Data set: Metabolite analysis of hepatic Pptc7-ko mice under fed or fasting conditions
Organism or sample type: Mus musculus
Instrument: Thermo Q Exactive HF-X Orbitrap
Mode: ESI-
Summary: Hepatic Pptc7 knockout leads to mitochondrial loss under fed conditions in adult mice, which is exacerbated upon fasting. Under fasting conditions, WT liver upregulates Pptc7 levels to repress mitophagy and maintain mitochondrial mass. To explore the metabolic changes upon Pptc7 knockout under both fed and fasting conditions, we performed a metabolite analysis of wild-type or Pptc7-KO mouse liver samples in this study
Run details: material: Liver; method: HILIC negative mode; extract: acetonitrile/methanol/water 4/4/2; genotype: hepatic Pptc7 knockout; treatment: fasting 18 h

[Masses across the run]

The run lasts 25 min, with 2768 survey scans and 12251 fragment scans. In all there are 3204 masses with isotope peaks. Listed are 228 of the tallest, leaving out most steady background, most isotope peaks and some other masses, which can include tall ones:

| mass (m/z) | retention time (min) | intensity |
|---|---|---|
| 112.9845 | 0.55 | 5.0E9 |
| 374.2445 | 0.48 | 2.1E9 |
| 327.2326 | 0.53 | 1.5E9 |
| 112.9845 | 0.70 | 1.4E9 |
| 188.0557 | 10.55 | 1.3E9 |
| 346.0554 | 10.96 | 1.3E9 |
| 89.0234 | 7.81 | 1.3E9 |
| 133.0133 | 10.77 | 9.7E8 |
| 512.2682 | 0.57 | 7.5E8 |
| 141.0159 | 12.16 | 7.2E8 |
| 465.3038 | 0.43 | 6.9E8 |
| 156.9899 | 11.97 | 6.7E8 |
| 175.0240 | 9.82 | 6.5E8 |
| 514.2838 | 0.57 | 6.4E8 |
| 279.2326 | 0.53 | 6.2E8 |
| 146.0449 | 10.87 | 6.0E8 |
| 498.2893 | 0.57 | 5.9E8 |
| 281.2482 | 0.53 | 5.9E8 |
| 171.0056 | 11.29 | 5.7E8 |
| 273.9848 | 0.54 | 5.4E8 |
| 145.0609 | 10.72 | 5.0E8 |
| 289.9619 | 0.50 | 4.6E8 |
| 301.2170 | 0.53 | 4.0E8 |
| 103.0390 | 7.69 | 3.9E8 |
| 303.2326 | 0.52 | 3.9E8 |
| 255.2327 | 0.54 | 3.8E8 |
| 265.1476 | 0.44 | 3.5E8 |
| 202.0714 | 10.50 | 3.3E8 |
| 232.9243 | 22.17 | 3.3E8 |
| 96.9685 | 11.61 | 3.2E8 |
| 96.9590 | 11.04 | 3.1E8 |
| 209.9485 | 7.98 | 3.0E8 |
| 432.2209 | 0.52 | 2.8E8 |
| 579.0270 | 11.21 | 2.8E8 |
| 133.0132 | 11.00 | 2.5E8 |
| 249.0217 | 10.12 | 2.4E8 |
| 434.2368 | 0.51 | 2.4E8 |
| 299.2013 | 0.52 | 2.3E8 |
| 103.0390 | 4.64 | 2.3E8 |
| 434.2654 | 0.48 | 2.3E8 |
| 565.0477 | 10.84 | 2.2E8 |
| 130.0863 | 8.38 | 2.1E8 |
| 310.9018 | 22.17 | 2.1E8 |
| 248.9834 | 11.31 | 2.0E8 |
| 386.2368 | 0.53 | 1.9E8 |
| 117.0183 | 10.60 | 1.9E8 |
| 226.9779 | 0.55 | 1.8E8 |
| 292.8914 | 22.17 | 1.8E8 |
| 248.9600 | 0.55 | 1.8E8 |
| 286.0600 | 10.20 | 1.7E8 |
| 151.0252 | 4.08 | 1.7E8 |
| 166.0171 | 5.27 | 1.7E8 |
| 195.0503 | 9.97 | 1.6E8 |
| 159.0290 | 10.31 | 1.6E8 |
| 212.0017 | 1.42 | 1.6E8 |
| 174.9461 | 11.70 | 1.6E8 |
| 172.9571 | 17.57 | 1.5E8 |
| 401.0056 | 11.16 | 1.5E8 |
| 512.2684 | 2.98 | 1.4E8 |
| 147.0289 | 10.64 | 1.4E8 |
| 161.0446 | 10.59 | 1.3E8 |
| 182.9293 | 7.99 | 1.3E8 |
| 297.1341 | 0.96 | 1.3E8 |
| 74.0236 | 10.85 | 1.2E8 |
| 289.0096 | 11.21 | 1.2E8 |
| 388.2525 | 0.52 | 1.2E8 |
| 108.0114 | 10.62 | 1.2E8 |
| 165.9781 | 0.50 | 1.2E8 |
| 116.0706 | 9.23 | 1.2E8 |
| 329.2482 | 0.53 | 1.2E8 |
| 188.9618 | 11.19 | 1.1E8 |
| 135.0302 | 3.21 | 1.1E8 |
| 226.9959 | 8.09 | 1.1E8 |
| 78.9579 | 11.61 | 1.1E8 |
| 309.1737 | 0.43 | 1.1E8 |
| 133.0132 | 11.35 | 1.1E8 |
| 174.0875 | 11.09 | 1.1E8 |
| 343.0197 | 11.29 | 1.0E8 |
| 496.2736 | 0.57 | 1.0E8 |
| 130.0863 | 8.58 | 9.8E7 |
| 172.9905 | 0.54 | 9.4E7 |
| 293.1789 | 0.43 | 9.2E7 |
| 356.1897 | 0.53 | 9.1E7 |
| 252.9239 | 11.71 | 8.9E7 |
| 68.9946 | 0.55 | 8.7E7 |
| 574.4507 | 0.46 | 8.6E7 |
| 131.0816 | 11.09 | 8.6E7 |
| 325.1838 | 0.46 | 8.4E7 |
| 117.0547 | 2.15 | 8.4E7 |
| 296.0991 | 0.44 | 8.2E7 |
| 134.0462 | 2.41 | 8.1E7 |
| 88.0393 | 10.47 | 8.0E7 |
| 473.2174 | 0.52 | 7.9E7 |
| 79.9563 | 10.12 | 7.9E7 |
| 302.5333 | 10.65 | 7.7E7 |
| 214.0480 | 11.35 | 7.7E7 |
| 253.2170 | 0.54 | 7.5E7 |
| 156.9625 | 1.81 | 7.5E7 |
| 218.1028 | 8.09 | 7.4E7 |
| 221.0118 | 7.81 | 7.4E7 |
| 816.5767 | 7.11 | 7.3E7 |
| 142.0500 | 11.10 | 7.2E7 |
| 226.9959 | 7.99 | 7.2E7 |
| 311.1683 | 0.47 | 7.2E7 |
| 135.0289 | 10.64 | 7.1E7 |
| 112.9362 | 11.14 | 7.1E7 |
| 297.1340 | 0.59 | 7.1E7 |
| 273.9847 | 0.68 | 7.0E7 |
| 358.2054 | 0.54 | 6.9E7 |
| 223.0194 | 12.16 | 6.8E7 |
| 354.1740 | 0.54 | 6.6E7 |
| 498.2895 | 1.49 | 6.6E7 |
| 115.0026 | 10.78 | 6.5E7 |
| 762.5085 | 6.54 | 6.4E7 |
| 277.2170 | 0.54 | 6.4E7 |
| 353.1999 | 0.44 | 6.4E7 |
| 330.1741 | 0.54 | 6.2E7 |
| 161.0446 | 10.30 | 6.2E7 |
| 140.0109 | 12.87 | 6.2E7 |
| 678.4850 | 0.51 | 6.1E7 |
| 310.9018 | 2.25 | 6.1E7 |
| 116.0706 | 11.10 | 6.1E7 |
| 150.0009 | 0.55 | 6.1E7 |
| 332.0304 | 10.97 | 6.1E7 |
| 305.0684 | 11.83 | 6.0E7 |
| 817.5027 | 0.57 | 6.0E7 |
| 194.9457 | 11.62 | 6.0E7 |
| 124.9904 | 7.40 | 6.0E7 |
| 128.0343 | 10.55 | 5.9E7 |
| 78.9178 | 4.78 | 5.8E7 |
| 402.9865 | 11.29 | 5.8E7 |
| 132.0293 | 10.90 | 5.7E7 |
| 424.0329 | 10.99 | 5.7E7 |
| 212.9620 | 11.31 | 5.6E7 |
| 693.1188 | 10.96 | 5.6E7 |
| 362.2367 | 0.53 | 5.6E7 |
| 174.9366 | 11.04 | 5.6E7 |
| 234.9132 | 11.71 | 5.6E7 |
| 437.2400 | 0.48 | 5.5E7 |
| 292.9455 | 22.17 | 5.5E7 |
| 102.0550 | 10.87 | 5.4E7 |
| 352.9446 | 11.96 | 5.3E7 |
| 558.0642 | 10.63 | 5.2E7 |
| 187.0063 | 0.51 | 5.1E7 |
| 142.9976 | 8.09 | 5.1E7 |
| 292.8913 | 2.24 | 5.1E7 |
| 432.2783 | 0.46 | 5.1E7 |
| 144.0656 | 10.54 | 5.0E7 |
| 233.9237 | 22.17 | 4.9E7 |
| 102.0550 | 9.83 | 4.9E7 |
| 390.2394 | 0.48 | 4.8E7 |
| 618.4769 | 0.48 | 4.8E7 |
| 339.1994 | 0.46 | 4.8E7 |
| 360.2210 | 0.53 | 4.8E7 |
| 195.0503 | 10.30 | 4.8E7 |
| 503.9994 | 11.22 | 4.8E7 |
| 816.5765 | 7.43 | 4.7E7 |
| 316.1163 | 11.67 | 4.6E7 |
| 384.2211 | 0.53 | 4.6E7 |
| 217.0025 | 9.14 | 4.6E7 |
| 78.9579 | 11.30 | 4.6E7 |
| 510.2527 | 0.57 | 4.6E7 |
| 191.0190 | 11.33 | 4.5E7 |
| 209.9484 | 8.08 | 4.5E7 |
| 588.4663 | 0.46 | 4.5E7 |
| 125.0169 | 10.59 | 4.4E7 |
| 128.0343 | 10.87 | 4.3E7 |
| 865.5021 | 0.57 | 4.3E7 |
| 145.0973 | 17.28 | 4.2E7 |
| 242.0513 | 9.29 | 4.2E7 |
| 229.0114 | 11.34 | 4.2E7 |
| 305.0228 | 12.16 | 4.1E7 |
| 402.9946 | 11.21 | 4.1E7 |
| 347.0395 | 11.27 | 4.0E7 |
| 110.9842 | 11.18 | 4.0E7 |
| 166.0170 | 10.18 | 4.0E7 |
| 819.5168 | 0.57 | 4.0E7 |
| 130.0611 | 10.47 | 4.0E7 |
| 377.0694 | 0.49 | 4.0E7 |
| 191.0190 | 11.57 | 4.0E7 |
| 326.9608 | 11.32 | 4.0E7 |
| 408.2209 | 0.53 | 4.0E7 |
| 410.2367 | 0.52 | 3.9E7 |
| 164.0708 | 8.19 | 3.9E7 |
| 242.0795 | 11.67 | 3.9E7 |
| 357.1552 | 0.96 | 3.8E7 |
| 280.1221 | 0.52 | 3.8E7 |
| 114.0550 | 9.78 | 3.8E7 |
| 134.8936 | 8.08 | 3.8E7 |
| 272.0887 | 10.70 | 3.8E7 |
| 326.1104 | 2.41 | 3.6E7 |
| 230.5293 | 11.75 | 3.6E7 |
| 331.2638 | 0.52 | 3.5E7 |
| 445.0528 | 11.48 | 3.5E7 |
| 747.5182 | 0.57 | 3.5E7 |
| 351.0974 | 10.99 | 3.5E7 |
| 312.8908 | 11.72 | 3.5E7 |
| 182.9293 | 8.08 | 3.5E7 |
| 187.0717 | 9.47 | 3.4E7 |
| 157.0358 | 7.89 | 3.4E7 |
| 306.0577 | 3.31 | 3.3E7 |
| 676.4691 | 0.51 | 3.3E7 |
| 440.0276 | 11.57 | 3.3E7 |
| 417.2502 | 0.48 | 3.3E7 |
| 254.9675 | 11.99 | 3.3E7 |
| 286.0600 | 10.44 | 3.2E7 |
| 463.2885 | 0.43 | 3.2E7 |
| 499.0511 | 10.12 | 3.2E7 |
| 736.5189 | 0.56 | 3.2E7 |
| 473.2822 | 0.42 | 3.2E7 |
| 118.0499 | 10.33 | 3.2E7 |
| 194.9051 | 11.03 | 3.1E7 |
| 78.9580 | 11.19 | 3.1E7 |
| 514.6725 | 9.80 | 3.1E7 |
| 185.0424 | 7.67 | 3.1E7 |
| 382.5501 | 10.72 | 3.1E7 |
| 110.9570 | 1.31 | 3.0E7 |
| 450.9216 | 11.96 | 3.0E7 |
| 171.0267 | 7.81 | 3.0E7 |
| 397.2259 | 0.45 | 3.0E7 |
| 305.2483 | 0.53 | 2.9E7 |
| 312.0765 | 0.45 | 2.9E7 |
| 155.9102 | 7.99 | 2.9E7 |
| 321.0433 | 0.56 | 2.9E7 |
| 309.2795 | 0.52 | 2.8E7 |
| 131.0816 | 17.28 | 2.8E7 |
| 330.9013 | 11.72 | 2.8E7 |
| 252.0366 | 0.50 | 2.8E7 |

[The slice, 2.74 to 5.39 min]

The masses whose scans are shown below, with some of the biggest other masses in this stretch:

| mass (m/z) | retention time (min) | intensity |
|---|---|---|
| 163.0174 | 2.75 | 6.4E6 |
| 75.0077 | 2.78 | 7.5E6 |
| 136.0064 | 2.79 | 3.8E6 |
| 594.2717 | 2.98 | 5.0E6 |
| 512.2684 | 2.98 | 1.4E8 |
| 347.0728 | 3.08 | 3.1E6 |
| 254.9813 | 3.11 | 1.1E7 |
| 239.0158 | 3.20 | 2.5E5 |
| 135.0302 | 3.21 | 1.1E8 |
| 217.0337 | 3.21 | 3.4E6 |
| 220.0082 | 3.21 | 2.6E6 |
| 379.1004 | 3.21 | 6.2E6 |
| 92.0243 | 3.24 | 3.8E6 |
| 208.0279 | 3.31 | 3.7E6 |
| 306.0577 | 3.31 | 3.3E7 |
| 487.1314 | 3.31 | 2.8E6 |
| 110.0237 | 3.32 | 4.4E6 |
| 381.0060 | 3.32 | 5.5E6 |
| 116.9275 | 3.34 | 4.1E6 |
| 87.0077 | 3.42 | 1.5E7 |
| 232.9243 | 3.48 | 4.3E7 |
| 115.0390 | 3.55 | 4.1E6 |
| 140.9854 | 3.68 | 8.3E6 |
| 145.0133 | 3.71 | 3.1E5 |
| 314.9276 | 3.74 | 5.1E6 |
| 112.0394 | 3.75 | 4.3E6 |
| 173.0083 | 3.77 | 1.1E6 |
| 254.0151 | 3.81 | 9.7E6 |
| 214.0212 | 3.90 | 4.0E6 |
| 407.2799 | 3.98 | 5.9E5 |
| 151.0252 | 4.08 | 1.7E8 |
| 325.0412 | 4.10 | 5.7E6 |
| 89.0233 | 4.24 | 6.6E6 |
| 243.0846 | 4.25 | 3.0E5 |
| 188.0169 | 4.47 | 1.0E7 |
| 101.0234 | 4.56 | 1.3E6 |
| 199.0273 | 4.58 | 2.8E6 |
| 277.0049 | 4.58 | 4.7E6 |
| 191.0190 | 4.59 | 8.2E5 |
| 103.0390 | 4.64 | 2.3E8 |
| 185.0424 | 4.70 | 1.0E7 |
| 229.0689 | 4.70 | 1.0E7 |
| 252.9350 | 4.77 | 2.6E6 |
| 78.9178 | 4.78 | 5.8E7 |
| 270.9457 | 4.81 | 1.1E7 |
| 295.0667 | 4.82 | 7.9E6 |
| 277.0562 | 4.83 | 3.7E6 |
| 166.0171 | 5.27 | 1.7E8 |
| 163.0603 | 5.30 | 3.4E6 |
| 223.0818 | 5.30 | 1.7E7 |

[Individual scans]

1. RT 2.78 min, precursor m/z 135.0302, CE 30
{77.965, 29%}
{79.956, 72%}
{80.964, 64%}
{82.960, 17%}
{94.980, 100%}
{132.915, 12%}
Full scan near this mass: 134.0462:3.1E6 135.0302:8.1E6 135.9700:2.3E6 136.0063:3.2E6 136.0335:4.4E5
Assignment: Ion formula probably C4H7O5-. This ion alone may not settle the call. Much of the strong signal is not assigned to this ion.

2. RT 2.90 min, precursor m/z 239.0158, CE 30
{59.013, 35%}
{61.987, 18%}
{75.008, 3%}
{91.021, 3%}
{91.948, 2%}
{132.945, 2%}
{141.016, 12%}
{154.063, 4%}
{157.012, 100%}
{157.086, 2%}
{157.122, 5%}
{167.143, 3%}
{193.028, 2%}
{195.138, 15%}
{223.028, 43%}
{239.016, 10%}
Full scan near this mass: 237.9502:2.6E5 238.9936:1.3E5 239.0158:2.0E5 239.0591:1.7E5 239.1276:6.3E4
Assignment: No annotation. The spectrum may be mixed.

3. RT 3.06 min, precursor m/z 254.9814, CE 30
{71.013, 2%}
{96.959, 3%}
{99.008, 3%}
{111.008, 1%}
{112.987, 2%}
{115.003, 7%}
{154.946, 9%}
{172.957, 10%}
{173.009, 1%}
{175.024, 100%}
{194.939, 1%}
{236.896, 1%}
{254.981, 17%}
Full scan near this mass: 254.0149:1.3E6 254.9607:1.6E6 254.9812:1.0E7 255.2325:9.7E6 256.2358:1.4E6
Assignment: Ion C6H7O9S-, likely [M-H]- of C6H8O9S; structure open.
Possible structures for C6H8O9S [M-H]- (probability):
ascorbic acid 2-sulfate, O=C1OC(C(O)CO)C(O)=C1OS(=O)(=O)O, p=26%
Ascorbic acid 3-sulfate, O=C1OC(C(O)CO)C(OS(=O)(=O)O)=C1O, p=8%
none of these, p=66%
Peak assignments:
115.003: C4H3O4-
175.024: C6H7O6- (loss of SO3)
254.981: C6H7O9S- (precursor)

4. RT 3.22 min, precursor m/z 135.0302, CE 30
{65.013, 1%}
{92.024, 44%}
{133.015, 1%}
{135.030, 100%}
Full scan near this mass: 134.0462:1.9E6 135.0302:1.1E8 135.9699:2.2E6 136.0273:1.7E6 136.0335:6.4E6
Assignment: The ion is C5H3N4O-.
Peak assignments:
92.024: C4H2N3- (loss of HNCO)
135.030: C5H3N4O- (precursor)

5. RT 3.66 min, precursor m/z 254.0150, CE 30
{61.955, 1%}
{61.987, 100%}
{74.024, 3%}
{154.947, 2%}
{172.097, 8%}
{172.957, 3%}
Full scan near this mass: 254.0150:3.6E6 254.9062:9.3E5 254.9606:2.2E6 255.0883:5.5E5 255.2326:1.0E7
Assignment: Candidate ion formulas, none certain: C7H12NO5S2-, score 0.22.

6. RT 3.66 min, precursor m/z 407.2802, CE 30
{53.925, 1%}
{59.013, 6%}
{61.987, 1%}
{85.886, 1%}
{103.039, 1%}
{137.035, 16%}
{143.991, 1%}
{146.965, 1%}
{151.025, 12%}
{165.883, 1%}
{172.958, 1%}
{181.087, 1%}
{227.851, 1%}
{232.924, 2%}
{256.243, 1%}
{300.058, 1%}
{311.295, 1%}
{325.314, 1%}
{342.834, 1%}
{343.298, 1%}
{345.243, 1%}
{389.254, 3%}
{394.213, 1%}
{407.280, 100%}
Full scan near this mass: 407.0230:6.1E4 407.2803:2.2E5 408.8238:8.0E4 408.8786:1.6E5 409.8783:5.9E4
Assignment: No confident match or formula.

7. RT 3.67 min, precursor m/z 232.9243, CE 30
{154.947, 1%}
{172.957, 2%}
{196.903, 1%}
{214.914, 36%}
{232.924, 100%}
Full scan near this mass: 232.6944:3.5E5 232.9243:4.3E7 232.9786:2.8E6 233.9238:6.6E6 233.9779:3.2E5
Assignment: Likely inorganic or metal-containing ion.

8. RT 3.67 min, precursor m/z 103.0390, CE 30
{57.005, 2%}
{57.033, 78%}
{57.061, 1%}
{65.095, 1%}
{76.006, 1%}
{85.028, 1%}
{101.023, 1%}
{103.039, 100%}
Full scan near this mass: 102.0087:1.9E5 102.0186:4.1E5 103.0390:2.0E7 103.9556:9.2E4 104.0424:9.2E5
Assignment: Neutral losses: CH2O2 to 57.033.

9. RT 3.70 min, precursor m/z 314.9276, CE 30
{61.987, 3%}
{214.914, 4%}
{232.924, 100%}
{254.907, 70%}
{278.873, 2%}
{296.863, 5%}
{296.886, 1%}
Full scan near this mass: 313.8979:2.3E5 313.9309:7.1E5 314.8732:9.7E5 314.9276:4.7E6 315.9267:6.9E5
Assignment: Likely inorganic or metal-containing ion.

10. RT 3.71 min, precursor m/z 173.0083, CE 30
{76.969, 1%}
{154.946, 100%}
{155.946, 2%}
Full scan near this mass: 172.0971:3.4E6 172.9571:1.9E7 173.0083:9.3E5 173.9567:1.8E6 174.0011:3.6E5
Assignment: Ion formula probably C5H2N4NaO2-. This ion alone may not settle the call. Much of the strong signal is not assigned to this ion. The spectrum may be mixed.

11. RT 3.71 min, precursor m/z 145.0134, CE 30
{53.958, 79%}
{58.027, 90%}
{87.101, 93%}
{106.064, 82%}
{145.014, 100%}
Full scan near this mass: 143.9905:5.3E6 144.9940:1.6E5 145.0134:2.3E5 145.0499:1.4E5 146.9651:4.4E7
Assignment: Ion formula probably C5H5O5-. This scan alone may not settle the call. The spectrum may be mixed.

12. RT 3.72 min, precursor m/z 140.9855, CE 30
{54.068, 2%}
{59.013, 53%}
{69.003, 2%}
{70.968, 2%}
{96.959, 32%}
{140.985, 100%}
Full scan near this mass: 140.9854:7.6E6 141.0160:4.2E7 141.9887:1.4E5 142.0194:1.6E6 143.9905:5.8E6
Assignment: Ion formula probably C2H5O5S-. This scan alone may not settle the call. The spectrum may be mixed.
Peak assignments:
59.013: C2H3O2- (loss of H2O3S)
96.959: HO4S- (loss of C2H4O)
140.985: C2H5O5S- (precursor)

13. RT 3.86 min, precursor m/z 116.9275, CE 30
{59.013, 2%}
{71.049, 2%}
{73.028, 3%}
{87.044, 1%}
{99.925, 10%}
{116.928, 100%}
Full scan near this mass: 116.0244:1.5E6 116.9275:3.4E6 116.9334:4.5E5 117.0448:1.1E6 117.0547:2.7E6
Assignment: Not annotated. The spectrum may be mixed.

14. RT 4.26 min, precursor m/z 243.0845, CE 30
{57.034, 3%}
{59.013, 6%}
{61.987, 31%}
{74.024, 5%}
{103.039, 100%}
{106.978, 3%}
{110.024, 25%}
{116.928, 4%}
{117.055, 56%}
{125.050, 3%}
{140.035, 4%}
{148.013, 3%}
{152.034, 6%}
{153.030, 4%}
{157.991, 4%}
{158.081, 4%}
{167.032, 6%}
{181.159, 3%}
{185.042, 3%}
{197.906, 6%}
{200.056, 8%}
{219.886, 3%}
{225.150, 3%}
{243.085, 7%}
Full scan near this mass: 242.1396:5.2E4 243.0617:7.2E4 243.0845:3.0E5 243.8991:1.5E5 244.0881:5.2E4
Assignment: Ion formula probably C11H15O6-.
Peak assignments:
59.013: C2H3O2-
103.039: C4H7O3-
117.055: C5H9O3-
243.085: C11H15O6- (precursor)

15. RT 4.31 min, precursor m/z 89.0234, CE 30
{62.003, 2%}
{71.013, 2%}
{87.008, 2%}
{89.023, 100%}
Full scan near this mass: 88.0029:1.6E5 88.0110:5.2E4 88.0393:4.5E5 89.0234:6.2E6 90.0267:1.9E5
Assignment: Ion C3H5O3-, likely [M-H]- of C3H6O3; structure open.

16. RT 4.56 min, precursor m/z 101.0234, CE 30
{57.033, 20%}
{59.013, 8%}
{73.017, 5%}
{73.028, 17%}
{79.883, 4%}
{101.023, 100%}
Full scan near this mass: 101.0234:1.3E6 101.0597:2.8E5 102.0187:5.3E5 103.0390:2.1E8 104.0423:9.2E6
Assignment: The ion is C4H5O3-.
Peak assignments:
57.033: C3H5O- (loss of CO2)
59.013: C2H3O2- (loss of C2H2O)
73.028: C3H5O2- (loss of CO)
101.023: C4H5O3- (precursor)

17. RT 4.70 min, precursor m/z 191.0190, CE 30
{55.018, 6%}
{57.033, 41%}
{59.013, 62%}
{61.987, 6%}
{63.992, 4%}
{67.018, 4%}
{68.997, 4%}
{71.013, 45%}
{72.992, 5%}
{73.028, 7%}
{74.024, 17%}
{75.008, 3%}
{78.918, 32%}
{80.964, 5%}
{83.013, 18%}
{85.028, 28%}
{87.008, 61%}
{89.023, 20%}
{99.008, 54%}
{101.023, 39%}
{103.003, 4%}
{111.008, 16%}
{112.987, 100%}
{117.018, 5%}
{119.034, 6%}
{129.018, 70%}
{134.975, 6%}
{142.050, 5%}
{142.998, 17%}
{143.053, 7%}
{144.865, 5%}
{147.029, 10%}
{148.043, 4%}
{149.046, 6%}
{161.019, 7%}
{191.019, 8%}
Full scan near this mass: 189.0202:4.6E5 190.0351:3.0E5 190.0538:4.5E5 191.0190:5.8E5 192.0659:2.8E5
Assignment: The ion is C6H7O7-.
Peak assignments:
55.018: C3H3O-
57.033: C3H5O-
59.013: C2H3O2-
67.018: C4H3O-
71.013: C3H3O2-
72.992: C2HO3-
73.028: C3H5O2-
83.013: C4H3O2-
85.028: C4H5O2-
87.008: C3H3O3-
89.023: C3H5O3-
99.008: C4H3O3- (loss of C2H4O4)
101.023: C4H5O3- (loss of C2H2O4)
103.003: C3H3O4- (loss of C3H4O3)
111.008: C5H3O3- (loss of CH4O4)
112.987: C4HO4- (loss of C2H6O3)
117.018: C4H5O4- (loss of C2H2O3)
119.034: C4H7O4- (loss of C2O3)
129.018: C5H5O4- (loss of CH2O3)
142.998: C5H3O5- (loss of CH4O2)
147.029: C5H7O5- (loss of CO2)
191.019: C6H7O7- (precursor)

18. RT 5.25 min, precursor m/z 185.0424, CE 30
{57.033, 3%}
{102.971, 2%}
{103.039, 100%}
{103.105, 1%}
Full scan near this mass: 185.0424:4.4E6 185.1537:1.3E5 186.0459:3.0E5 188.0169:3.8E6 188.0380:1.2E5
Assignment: Ion C6H10NaO5-, likely [M+Na-2H]- of C6H12O5; structure open. This ion alone may not settle the call.
Peak assignments:
103.039: C4H7O3- (loss of C2H3NaO2)

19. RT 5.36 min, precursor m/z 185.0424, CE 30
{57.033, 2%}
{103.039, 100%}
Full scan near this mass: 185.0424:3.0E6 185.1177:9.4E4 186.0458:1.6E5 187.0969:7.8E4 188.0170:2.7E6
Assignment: Ion C6H10NaO5-, likely [M+Na-2H]- of C6H12O5; structure open. This ion alone may not settle the call.
Peak assignments:
103.039: C4H7O3- (loss of C2H3NaO2)

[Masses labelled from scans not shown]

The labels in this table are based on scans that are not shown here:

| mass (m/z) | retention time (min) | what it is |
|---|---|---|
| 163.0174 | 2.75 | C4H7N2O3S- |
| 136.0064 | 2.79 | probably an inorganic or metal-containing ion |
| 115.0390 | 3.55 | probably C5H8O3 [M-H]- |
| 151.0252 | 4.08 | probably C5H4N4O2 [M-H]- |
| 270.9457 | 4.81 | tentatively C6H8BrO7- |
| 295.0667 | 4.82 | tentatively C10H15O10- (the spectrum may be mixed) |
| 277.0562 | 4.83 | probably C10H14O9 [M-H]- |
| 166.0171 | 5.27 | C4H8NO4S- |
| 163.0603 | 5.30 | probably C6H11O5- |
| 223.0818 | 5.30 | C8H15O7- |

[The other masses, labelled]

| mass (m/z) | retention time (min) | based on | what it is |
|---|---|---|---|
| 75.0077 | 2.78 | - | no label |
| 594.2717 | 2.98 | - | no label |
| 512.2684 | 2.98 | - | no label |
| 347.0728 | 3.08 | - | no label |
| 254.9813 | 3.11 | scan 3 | probably C6H8O9S [M-H]- |
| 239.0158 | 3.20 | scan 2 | no label |
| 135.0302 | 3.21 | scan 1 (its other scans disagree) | tentatively C4H7O5- (the spectrum may be mixed) |
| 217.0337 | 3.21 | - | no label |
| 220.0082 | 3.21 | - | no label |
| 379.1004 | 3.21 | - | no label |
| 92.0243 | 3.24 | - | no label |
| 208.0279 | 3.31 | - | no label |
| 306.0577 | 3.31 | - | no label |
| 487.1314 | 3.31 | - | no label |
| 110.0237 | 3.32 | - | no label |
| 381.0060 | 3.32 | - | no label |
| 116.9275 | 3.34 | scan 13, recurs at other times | no label (perhaps background, or a peak's tail) |
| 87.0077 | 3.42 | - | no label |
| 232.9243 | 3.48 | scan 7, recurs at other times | probably an inorganic or metal-containing ion (perhaps background, or a peak's tail) |
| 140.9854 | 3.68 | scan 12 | tentatively C2H5O5S- (the spectrum may be mixed) |
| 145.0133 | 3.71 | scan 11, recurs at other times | tentatively C5H5O5- (the spectrum may be mixed) (perhaps background, or a peak's tail) |
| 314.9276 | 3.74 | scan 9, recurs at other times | probably an inorganic or metal-containing ion (perhaps background, or a peak's tail) |
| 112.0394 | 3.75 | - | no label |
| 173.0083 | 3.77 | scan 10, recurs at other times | tentatively C5H2N4NaO2- (the spectrum may be mixed) (perhaps background, or a peak's tail) |
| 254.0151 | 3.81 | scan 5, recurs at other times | no label (perhaps background, or a peak's tail) |
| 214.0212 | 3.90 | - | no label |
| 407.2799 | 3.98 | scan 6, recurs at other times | no label (perhaps background, or a peak's tail) |
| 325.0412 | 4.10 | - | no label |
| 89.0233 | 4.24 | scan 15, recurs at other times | probably C3H6O3 [M-H]- (perhaps background, or a peak's tail) |
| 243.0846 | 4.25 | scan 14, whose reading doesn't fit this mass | no label |
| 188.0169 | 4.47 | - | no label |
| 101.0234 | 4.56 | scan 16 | C4H5O3- |
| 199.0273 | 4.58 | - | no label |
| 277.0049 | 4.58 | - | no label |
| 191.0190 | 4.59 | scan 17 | C6H7O7- |
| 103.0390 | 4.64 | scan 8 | no label |
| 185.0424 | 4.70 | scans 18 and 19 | probably C6H12O5 [M+Na-2H]- |
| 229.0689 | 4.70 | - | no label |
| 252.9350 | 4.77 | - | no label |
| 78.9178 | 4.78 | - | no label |